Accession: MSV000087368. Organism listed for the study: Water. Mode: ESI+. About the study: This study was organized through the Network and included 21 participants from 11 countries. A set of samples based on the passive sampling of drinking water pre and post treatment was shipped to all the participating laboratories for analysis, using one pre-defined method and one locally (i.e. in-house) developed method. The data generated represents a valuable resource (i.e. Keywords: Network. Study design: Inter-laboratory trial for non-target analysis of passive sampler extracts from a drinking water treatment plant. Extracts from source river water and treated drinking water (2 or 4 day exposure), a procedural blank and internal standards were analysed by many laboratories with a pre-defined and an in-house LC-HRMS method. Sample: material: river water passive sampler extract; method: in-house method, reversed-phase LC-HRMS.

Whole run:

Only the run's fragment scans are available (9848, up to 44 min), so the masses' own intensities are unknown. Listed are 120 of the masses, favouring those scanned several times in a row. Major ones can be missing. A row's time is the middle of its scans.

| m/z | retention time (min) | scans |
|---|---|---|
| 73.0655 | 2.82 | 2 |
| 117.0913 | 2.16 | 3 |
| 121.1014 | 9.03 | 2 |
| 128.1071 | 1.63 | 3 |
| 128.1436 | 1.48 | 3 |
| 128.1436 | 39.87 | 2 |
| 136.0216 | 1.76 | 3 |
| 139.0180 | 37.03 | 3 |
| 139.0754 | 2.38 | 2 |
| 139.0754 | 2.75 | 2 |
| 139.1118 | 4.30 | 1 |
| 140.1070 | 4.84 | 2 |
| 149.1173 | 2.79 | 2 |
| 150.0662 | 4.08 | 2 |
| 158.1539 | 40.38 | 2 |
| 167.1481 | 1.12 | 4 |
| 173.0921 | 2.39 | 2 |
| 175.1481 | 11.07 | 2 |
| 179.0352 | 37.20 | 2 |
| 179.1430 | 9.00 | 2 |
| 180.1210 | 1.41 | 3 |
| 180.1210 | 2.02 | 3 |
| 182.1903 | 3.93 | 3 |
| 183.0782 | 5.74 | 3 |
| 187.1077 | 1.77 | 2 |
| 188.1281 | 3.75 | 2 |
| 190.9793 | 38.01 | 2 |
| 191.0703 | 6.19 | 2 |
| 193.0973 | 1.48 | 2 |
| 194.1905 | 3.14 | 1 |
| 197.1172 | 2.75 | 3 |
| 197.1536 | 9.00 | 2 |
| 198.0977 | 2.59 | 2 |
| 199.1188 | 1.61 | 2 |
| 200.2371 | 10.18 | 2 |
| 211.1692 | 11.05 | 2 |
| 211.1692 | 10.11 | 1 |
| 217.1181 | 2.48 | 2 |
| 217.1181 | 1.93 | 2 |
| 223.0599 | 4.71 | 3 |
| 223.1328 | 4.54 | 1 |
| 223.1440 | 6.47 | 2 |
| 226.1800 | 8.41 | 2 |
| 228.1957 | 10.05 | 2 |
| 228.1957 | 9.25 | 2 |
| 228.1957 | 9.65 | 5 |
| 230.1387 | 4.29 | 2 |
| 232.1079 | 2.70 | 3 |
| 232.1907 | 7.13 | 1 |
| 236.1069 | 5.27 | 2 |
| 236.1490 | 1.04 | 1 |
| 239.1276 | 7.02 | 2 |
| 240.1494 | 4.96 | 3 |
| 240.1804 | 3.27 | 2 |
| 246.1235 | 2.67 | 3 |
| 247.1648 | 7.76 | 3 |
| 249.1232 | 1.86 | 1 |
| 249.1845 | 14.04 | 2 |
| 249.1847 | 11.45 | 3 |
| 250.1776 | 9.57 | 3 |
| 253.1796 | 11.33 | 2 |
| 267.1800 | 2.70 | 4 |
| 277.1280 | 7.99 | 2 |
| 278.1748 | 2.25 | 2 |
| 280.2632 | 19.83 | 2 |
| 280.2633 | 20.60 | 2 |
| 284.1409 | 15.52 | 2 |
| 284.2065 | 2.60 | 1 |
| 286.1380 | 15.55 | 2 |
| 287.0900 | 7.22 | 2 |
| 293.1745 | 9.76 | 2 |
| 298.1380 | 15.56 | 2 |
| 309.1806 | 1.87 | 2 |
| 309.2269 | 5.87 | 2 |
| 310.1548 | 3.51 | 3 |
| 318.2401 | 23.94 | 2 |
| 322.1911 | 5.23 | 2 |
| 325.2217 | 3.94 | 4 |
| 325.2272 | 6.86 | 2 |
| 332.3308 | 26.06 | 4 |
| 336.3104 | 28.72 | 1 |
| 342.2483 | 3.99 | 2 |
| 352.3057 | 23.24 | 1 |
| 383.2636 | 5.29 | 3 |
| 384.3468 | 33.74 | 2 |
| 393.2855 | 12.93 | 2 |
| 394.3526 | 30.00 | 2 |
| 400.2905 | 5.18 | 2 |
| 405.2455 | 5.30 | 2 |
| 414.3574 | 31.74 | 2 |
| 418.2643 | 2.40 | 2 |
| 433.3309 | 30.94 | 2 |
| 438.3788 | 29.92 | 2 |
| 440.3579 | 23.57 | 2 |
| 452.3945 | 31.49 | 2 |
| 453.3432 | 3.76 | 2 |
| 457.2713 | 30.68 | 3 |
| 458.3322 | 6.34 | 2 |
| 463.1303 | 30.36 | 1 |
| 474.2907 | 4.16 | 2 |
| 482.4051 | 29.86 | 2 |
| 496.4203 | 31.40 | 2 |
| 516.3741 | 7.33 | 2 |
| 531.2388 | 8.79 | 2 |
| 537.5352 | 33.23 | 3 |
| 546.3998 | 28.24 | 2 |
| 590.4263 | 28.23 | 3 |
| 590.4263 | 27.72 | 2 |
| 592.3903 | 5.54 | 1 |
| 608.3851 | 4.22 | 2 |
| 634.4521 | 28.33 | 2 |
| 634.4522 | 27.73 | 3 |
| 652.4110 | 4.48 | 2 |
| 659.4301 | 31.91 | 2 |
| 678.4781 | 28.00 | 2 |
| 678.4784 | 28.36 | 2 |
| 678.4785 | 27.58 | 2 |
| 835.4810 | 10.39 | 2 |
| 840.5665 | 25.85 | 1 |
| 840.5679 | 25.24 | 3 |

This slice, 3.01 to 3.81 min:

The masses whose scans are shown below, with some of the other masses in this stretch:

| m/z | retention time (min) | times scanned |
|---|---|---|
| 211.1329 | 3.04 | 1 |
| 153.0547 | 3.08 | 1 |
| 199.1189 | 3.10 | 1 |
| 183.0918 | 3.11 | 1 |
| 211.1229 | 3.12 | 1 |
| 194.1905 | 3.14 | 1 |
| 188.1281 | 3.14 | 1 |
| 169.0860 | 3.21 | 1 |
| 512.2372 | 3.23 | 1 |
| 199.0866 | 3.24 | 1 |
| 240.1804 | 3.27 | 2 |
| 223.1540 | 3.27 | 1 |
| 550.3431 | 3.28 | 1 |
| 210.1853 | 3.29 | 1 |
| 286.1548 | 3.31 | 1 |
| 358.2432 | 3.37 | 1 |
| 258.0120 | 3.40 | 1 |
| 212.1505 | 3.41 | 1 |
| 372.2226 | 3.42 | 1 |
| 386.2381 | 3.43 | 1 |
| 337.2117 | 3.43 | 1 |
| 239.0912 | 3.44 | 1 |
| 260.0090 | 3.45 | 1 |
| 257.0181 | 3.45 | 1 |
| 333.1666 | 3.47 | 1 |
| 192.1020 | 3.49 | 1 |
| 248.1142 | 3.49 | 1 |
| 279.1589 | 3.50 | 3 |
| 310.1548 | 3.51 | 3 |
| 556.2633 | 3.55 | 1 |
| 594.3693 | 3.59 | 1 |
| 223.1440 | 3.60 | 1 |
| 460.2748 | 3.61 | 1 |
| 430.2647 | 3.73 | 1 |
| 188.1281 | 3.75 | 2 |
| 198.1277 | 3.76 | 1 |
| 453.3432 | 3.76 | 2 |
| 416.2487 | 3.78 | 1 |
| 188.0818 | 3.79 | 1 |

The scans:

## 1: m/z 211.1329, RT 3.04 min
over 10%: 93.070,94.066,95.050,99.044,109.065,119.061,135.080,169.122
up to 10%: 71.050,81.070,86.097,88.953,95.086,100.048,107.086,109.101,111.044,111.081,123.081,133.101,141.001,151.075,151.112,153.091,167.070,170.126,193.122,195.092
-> Ion formula C12H19O3+; adduct and structure open.
Annotated peaks:
- m/z 169.122 C10H17O2+ loss of C2H2O
- m/z 153.091 C9H13O2+ loss of C3H6O
- m/z 151.112 C10H15O+ loss of C2H4O2
- m/z 135.080 C9H11O+ loss of C3H8O2
- m/z 133.101 C10H13+ loss of C2H6O3
- m/z 109.065 C7H9O+ loss of C5H10O2
- m/z 107.086 C8H11+ loss of C4H8O3
- m/z 99.044 C5H7O2+ loss of C7H12O
- m/z 95.086 C7H11+ loss of C5H8O3
- m/z 95.050 C6H7O+ loss of C6H12O2
- m/z 93.070 C7H9+ loss of C5H10O3
- m/z 71.050 C4H7O+ loss of C8H12O2

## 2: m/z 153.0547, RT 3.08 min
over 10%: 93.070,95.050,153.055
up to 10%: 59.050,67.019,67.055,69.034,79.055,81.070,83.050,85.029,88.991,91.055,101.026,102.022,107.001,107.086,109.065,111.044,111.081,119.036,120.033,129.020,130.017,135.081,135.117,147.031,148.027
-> C8H9O3+; most likely C8H8O3 as [M+H]+. No structure assigned.
Annotated peaks:
- m/z 153.055 precursor
- m/z 111.044 C6H7O2+ loss of C2H2O
- m/z 109.065 C7H9O+ loss of CO2
- m/z 95.050 C6H7O+ loss of C2H2O2
- m/z 85.029 C4H5O2+ loss of C4H4O
- m/z 83.050 C5H7O+ loss of C3H2O2
- m/z 81.070 C6H9+ loss of C2O3
- m/z 79.055 C6H7+ loss of C2H2O3
- m/z 69.034 C4H5O+ loss of C4H4O2
- m/z 67.055 C5H7+ loss of C3H2O3
- m/z 67.019 C4H3O+ loss of C4H6O2

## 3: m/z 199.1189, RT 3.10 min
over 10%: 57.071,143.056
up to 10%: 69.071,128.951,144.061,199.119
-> C8H15N4O2+; most likely C8H14N4O2 as [M+H]+. No structure assigned.
Annotated peaks:
- m/z 199.119 precursor
- m/z 143.056 C4H7N4O2+ loss of C4H8
- m/z 57.071 C4H9+ loss of C4H6N4O2

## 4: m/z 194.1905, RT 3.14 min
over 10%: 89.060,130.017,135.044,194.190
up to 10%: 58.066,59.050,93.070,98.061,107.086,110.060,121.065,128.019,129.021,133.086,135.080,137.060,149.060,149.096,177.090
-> By mass alone: 107.086 C8H11+, 93.070 C7H9+. No confident formula. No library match.

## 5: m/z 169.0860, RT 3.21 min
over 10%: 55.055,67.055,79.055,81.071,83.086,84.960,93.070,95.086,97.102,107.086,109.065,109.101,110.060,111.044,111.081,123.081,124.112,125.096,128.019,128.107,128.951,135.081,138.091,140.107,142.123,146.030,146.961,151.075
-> Ion formula C9H13O3+; adduct and structure open.
Annotated peaks:
- m/z 151.075 C9H11O2+ loss of H2O
- m/z 125.096 C8H13O+ loss of CO2
- m/z 123.081 C8H11O+ loss of CH2O2
- m/z 111.081 C7H11O+ loss of C2H2O2
- m/z 111.044 C6H7O2+ loss of C3H6O
- m/z 109.065 C7H9O+ loss of C2H4O2
- m/z 107.086 C8H11+ loss of CH2O3
- m/z 97.102 C7H13+ loss of C2O3
- m/z 95.086 C7H11+ loss of C2H2O3
- m/z 93.070 C7H9+ loss of C2H4O3
- m/z 83.086 C6H11+ loss of C3H2O3
- m/z 81.071 C6H9+ loss of C3H4O3
- m/z 79.055 C6H7+ loss of C3H6O3
- m/z 67.055 C5H7+ loss of C4H6O3
- m/z 55.055 C4H7+ loss of C5H6O3

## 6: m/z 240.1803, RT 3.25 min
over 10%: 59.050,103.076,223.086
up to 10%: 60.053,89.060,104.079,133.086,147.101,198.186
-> Ion formula C10H26NO5+; adduct and structure open. Another ion of the same compound would help confirm this.
Annotated peaks:
- m/z 147.101 C7H15O3+
- m/z 103.076 C5H11O2+
- m/z 89.060 C4H9O2+
- m/z 59.050 C3H7O+

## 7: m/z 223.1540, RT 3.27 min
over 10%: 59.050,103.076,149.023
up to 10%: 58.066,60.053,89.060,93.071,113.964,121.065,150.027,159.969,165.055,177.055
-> [M+H]+ of C10H22O5; a weak lead is Tetraglyme, COCCOCCOCCOCCOC or something close to it. Class: Organooxygen compounds.
Structure candidates for C10H22O5 [M+H]+, most likely first:
- Tetraglyme, COCCOCCOCCOCCOC, p=49%
- something else, p=51%
Annotated peaks:
- m/z 103.076 C5H11O2+ loss of C5H12O3
- m/z 59.050 C3H7O+ loss of C7H16O4

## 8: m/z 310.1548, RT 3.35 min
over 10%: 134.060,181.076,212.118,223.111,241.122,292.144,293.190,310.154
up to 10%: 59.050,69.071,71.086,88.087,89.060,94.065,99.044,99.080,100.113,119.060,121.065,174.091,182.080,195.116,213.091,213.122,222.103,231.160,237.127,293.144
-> C18H20N3O2+; most likely C18H19N3O2 as [M+H]+. No structure assigned. Class: Benzene and substituted derivatives.
Structure candidates for C18H19N3O2 [M+H]+, most likely first:
- CC(=O)CCC(=O)NC(=Nc1ccccc1)Nc1ccccc1 (in silico), p=16%
- something else, p=84%
Annotated peaks:
- m/z 310.154 precursor
- m/z 292.144 C18H18N3O+ loss of H2O
- m/z 241.122 C16H17O2+ loss of C2H3N3
- m/z 237.127 C17H17O+ loss of CH3N3O
- m/z 223.111 C16H15O+ loss of C2H5N3O
- m/z 213.091 C14H13O2+ loss of C4H7N3
- m/z 212.118 C13H14N3+ loss of C5H6O2
- m/z 195.116 C15H15+ loss of C3H5N3O2
- m/z 181.076 C12H9N2+ loss of C6H11NO2
- m/z 174.091 C11H12NO+ loss of C7H8N2O
- m/z 134.060 C8H8NO+ loss of C10H12N2O
- m/z 119.060 C7H7N2+ loss of C11H13NO2
- m/z 100.113 C6H14N+
- m/z 99.044 C5H7O2+
- m/z 71.086 C5H11+
- m/z 69.071 C5H9+
- m/z 59.050 C3H7O+

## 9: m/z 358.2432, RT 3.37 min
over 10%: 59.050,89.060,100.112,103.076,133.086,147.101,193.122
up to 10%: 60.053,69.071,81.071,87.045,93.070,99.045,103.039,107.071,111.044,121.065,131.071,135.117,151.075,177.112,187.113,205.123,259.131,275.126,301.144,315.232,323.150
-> Ion formula C15H36NO8+; adduct and structure open. Class: Organooxygen compounds.
Annotated peaks:
- m/z 193.122 C12H17O2+
- m/z 177.112 C8H17O4+
- m/z 147.101 C7H15O3+
- m/z 133.086 C6H13O3+
- m/z 103.076 C5H11O2+
- m/z 89.060 C4H9O2+
- m/z 87.045 C4H7O2+
- m/z 81.071 C6H9+
- m/z 59.050 C3H7O+

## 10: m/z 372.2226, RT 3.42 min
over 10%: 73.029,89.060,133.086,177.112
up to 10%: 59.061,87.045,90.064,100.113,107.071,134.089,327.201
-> C15H34NO9+; most likely C15H30O9 as [M+NH4]+. No structure assigned. Class: Carboxylic acids and derivatives.
Structure candidates for C15H30O9 [M+NH4]+, most likely first:
- O=COCCOCCOCCOCCOCCOCCOCCO (in silico), p=22%
- O=C(O)CCOCCOCCOCCOCCOCCOCCO, p=5%
- something else, p=73%
Annotated peaks:
- m/z 177.112 C8H17O4+ loss of C7H17NO5
- m/z 133.086 C6H13O3+
- m/z 89.060 C4H9O2+
- m/z 73.029 C3H5O2+

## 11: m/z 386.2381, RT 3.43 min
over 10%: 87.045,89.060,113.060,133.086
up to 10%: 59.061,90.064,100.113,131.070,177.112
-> C16H36NO9+; most likely C16H32O9 as [M+NH4]+. No structure assigned.
Annotated peaks:
- m/z 177.112 C8H17O4+
- m/z 133.086 C6H13O3+
- m/z 113.060 C6H9O2+
- m/z 89.060 C4H9O2+
- m/z 87.045 C4H7O2+

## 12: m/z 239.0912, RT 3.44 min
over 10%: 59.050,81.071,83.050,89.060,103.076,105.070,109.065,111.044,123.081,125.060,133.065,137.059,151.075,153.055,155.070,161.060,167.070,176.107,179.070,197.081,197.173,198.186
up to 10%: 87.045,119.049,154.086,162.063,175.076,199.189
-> C12H15O5+; most likely C12H14O5 as [M+H]+. No structure assigned.
Annotated peaks:
- m/z 197.081 C10H13O4+ loss of C2H2O
- m/z 179.070 C10H11O3+ loss of C2H4O2
- m/z 175.076 C11H11O2+ loss of CH2O2 + H2O
- m/z 167.070 C9H11O3+ loss of C3H4O2
- m/z 161.060 C10H9O2+ loss of C2H6O3
- m/z 155.070 C8H11O3+ loss of C4H4O2
- m/z 153.055 C8H9O3+ loss of C4H6O2
- m/z 151.075 C9H11O2+ loss of C3H4O3
- m/z 137.059 C8H9O2+ loss of C4H6O3
- m/z 133.065 C9H9O+ loss of C3H6O4
- m/z 125.060 C7H9O2+ loss of C5H6O3
- m/z 123.081 C8H11O+ loss of C4H4O4
- m/z 119.049 C8H7O+ loss of C4H8O4
- m/z 111.044 C6H7O2+ loss of C6H8O3
- m/z 109.065 C7H9O+ loss of C5H6O4
- m/z 105.070 C8H9+ loss of C4H6O5
- m/z 103.076 C5H11O2+ loss of C7H4O3
- m/z 89.060 C4H9O2+ loss of C8H6O3
- m/z 87.045 C4H7O2+ loss of C8H8O3
- m/z 83.050 C5H7O+ loss of C7H8O4
- m/z 81.071 C6H9+ loss of C6H6O5
- m/z 59.050 C3H7O+ loss of C9H8O4

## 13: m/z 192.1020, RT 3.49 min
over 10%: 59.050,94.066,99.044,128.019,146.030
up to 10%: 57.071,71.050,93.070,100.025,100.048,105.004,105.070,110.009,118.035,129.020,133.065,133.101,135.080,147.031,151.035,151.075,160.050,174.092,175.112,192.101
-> Ion formula C11H14NO2+; adduct and structure open. Class: Benzene and substituted derivatives.
Annotated peaks:
- m/z 192.101 precursor
- m/z 133.101 C10H13+ loss of CHNO2
- m/z 99.044 C5H7O2+ loss of C6H7N
- m/z 94.066 C6H8N+ loss of C5H6O2
- m/z 71.050 C4H7O+ loss of C7H7NO
- m/z 59.050 C3H7O+ loss of C8H7NO

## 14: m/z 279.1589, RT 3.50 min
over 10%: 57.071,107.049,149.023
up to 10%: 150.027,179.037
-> C16H23O4+; most likely C16H22O4 as [M+H]+. No structure assigned. Class: Benzene and substituted derivatives.
Annotated peaks:
- m/z 149.023 C8H5O3+ loss of C8H18O
- m/z 107.049 C7H7O+ loss of C9H16O3
- m/z 57.071 C4H9+

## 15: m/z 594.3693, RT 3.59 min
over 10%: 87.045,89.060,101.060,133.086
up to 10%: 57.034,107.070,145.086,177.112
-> C25H56NO14+; most likely C25H52O14 as [M+NH4]+. No structure assigned. Class: Glycerolipids.
Structure candidates for C25H52O14 [M+NH4]+, most likely first:
- OCCOCCOCCOCCOCCOCCOCC(O)COCCOCCOCCOCCOCCO (in silico), p=7%
- OCCOCCOCCOCCOCCOCCOCCOCCOCCOCCOCCOCC(O)CO (in silico), p=5%
- COC(O)COCCOCCOCCOCCOCCOCCOCCOCCOCCOCCOCCO, p=4%
- OCCOCCOCCOCCOCCOCCOCCOCC(O)COCCOCCOCCOCCO (in silico), p=3%
- something else, p=81%
Annotated peaks:
- m/z 177.112 C8H17O4+
- m/z 145.086 C7H13O3+
- m/z 133.086 C6H13O3+
- m/z 101.060 C5H9O2+
- m/z 89.060 C4H9O2+
- m/z 87.045 C4H7O2+

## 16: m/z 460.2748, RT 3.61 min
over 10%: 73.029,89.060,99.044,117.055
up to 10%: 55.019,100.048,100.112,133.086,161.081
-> C19H42NO11+; most likely C19H38O11 as [M+NH4]+. No structure assigned.
Structure candidates for C19H38O11 [M+NH4]+, most likely first:
- O=C(O)CCOCCOCCOCCOCCOCCOCCOCCOCCO, p=20%
- O=C(CCOCCOCCOCCOCCO)OCCOCCOCCOCCO (in silico), p=15%
- something else, p=65%
Annotated peaks:
- m/z 161.081 C7H13O4+
- m/z 133.086 C6H13O3+
- m/z 117.055 C5H9O3+
- m/z 99.044 C5H7O2+
- m/z 89.060 C4H9O2+
- m/z 73.029 C3H5O2+

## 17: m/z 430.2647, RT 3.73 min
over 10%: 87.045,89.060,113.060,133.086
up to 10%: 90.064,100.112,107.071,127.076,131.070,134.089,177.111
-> C18H40NO10+; most likely C18H36O10 as [M+NH4]+. No structure assigned. Class: Organooxygen compounds.
Structure candidates for C18H36O10 [M+NH4]+, most likely first:
- COC(=O)CCOCCOCCOCCOCCOCCOCCOCCO, p=10%
- O=C(O)CCCOCCOCCOCCOCCOCCOCCOCCO (in silico), p=6%
- CC(=O)C(O)COCCOCCOCCOCCOCCOCCOCCO (in silico), p=3%
- something else, p=81%
Annotated peaks:
- m/z 177.111 C8H17O4+
- m/z 133.086 C6H13O3+
- m/z 113.060 C6H9O2+
- m/z 89.060 C4H9O2+
- m/z 87.045 C4H7O2+

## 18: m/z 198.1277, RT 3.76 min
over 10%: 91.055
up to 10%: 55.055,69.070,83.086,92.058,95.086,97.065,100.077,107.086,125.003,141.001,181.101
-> Ion formula C14H16N+; adduct and structure open. Class: Benzene and substituted derivatives.
Annotated peaks:
- m/z 91.055 C7H7+ loss of C7H9N
- m/z 83.086 C6H11+ loss of C8H5N
- m/z 69.070 C5H9+ loss of C9H7N

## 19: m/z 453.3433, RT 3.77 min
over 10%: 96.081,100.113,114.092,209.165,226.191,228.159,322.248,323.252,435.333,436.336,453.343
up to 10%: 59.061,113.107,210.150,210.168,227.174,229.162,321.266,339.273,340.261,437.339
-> Ion formula C24H45N4O4+; adduct and structure open. Class: Lactams.
Annotated peaks:
- m/z 453.343 precursor
- m/z 435.333 C24H43N4O3+ loss of H2O
- m/z 322.248 C18H32N3O2+ loss of C6H13NO2
- m/z 228.159 C12H22NO3+
- m/z 226.191 C12H24N3O+
- m/z 209.165 C12H21N2O+
- m/z 114.092 C6H12NO+
- m/z 100.113 C6H14N+
- m/z 96.081 C6H10N+
- m/z 59.061 C2H7N2+

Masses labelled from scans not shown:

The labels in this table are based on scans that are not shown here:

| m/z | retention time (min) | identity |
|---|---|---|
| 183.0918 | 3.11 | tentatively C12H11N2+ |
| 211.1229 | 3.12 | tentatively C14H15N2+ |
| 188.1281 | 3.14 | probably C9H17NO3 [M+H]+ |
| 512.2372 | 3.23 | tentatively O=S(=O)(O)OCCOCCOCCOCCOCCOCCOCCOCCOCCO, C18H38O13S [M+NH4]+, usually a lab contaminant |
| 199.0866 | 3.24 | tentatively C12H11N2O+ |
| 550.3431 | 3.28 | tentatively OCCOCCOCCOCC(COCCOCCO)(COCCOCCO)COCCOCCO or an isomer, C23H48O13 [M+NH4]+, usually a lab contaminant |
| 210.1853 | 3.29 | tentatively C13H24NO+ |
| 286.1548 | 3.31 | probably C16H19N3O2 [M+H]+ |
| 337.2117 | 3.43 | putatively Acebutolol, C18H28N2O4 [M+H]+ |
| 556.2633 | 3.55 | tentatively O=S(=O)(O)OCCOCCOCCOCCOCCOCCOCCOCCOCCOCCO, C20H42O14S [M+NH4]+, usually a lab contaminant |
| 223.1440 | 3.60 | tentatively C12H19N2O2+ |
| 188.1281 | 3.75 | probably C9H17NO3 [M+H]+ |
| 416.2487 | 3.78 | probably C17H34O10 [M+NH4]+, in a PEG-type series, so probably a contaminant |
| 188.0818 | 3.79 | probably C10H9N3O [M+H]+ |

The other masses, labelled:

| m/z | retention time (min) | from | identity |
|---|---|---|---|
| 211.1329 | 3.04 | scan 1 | C12H19O3+ |
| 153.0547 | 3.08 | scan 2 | probably C8H8O3 [M+H]+ |
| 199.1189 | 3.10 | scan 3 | probably C8H14N4O2 [M+H]+ |
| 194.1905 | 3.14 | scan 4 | not assigned |
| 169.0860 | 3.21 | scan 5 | C9H13O3+ |
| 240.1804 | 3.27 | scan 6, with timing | probably [M+NH4]+ of the molecule that gives 223.1540 (tentatively Tetraglyme or an isomer), usually a lab contaminant |
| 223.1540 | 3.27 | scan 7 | tentatively Tetraglyme or an isomer, C10H22O5 [M+H]+, usually a lab contaminant |
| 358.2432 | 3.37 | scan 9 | C15H36NO8+ |
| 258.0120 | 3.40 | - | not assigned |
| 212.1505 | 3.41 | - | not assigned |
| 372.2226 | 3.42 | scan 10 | probably C15H30O9 [M+NH4]+, in a PEG-type series, so probably a contaminant |
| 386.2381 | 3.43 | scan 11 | probably C16H32O9 [M+NH4]+, in a PEG-type series, so probably a contaminant |
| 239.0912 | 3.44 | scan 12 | probably C12H14O5 [M+H]+ |
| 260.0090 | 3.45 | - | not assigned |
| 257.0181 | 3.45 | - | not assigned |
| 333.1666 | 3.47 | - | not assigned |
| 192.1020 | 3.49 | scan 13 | C11H14NO2+ |
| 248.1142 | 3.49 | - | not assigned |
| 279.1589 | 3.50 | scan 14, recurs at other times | probably C16H22O4 [M+H]+ (perhaps background, or a peak's tail) |
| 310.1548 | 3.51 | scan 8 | probably C18H19N3O2 [M+H]+ |
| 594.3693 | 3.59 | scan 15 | probably C25H52O14 [M+NH4]+, in a PEG-type series, so probably a contaminant |
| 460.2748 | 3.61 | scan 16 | probably C19H38O11 [M+NH4]+, in a PEG-type series, so probably a contaminant |
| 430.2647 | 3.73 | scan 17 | probably C18H36O10 [M+NH4]+, in a PEG-type series, so probably a contaminant |
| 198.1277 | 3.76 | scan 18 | C14H16N+ |
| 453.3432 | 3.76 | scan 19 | C24H45N4O4+ |

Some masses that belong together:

- At 3.27 min, 2 masses probably come from one molecule, tentatively Tetraglyme or an isomer (C10H22O5), usually a lab contaminant: 223.1540 [M+H]+ and 240.1804 [M+NH4]+.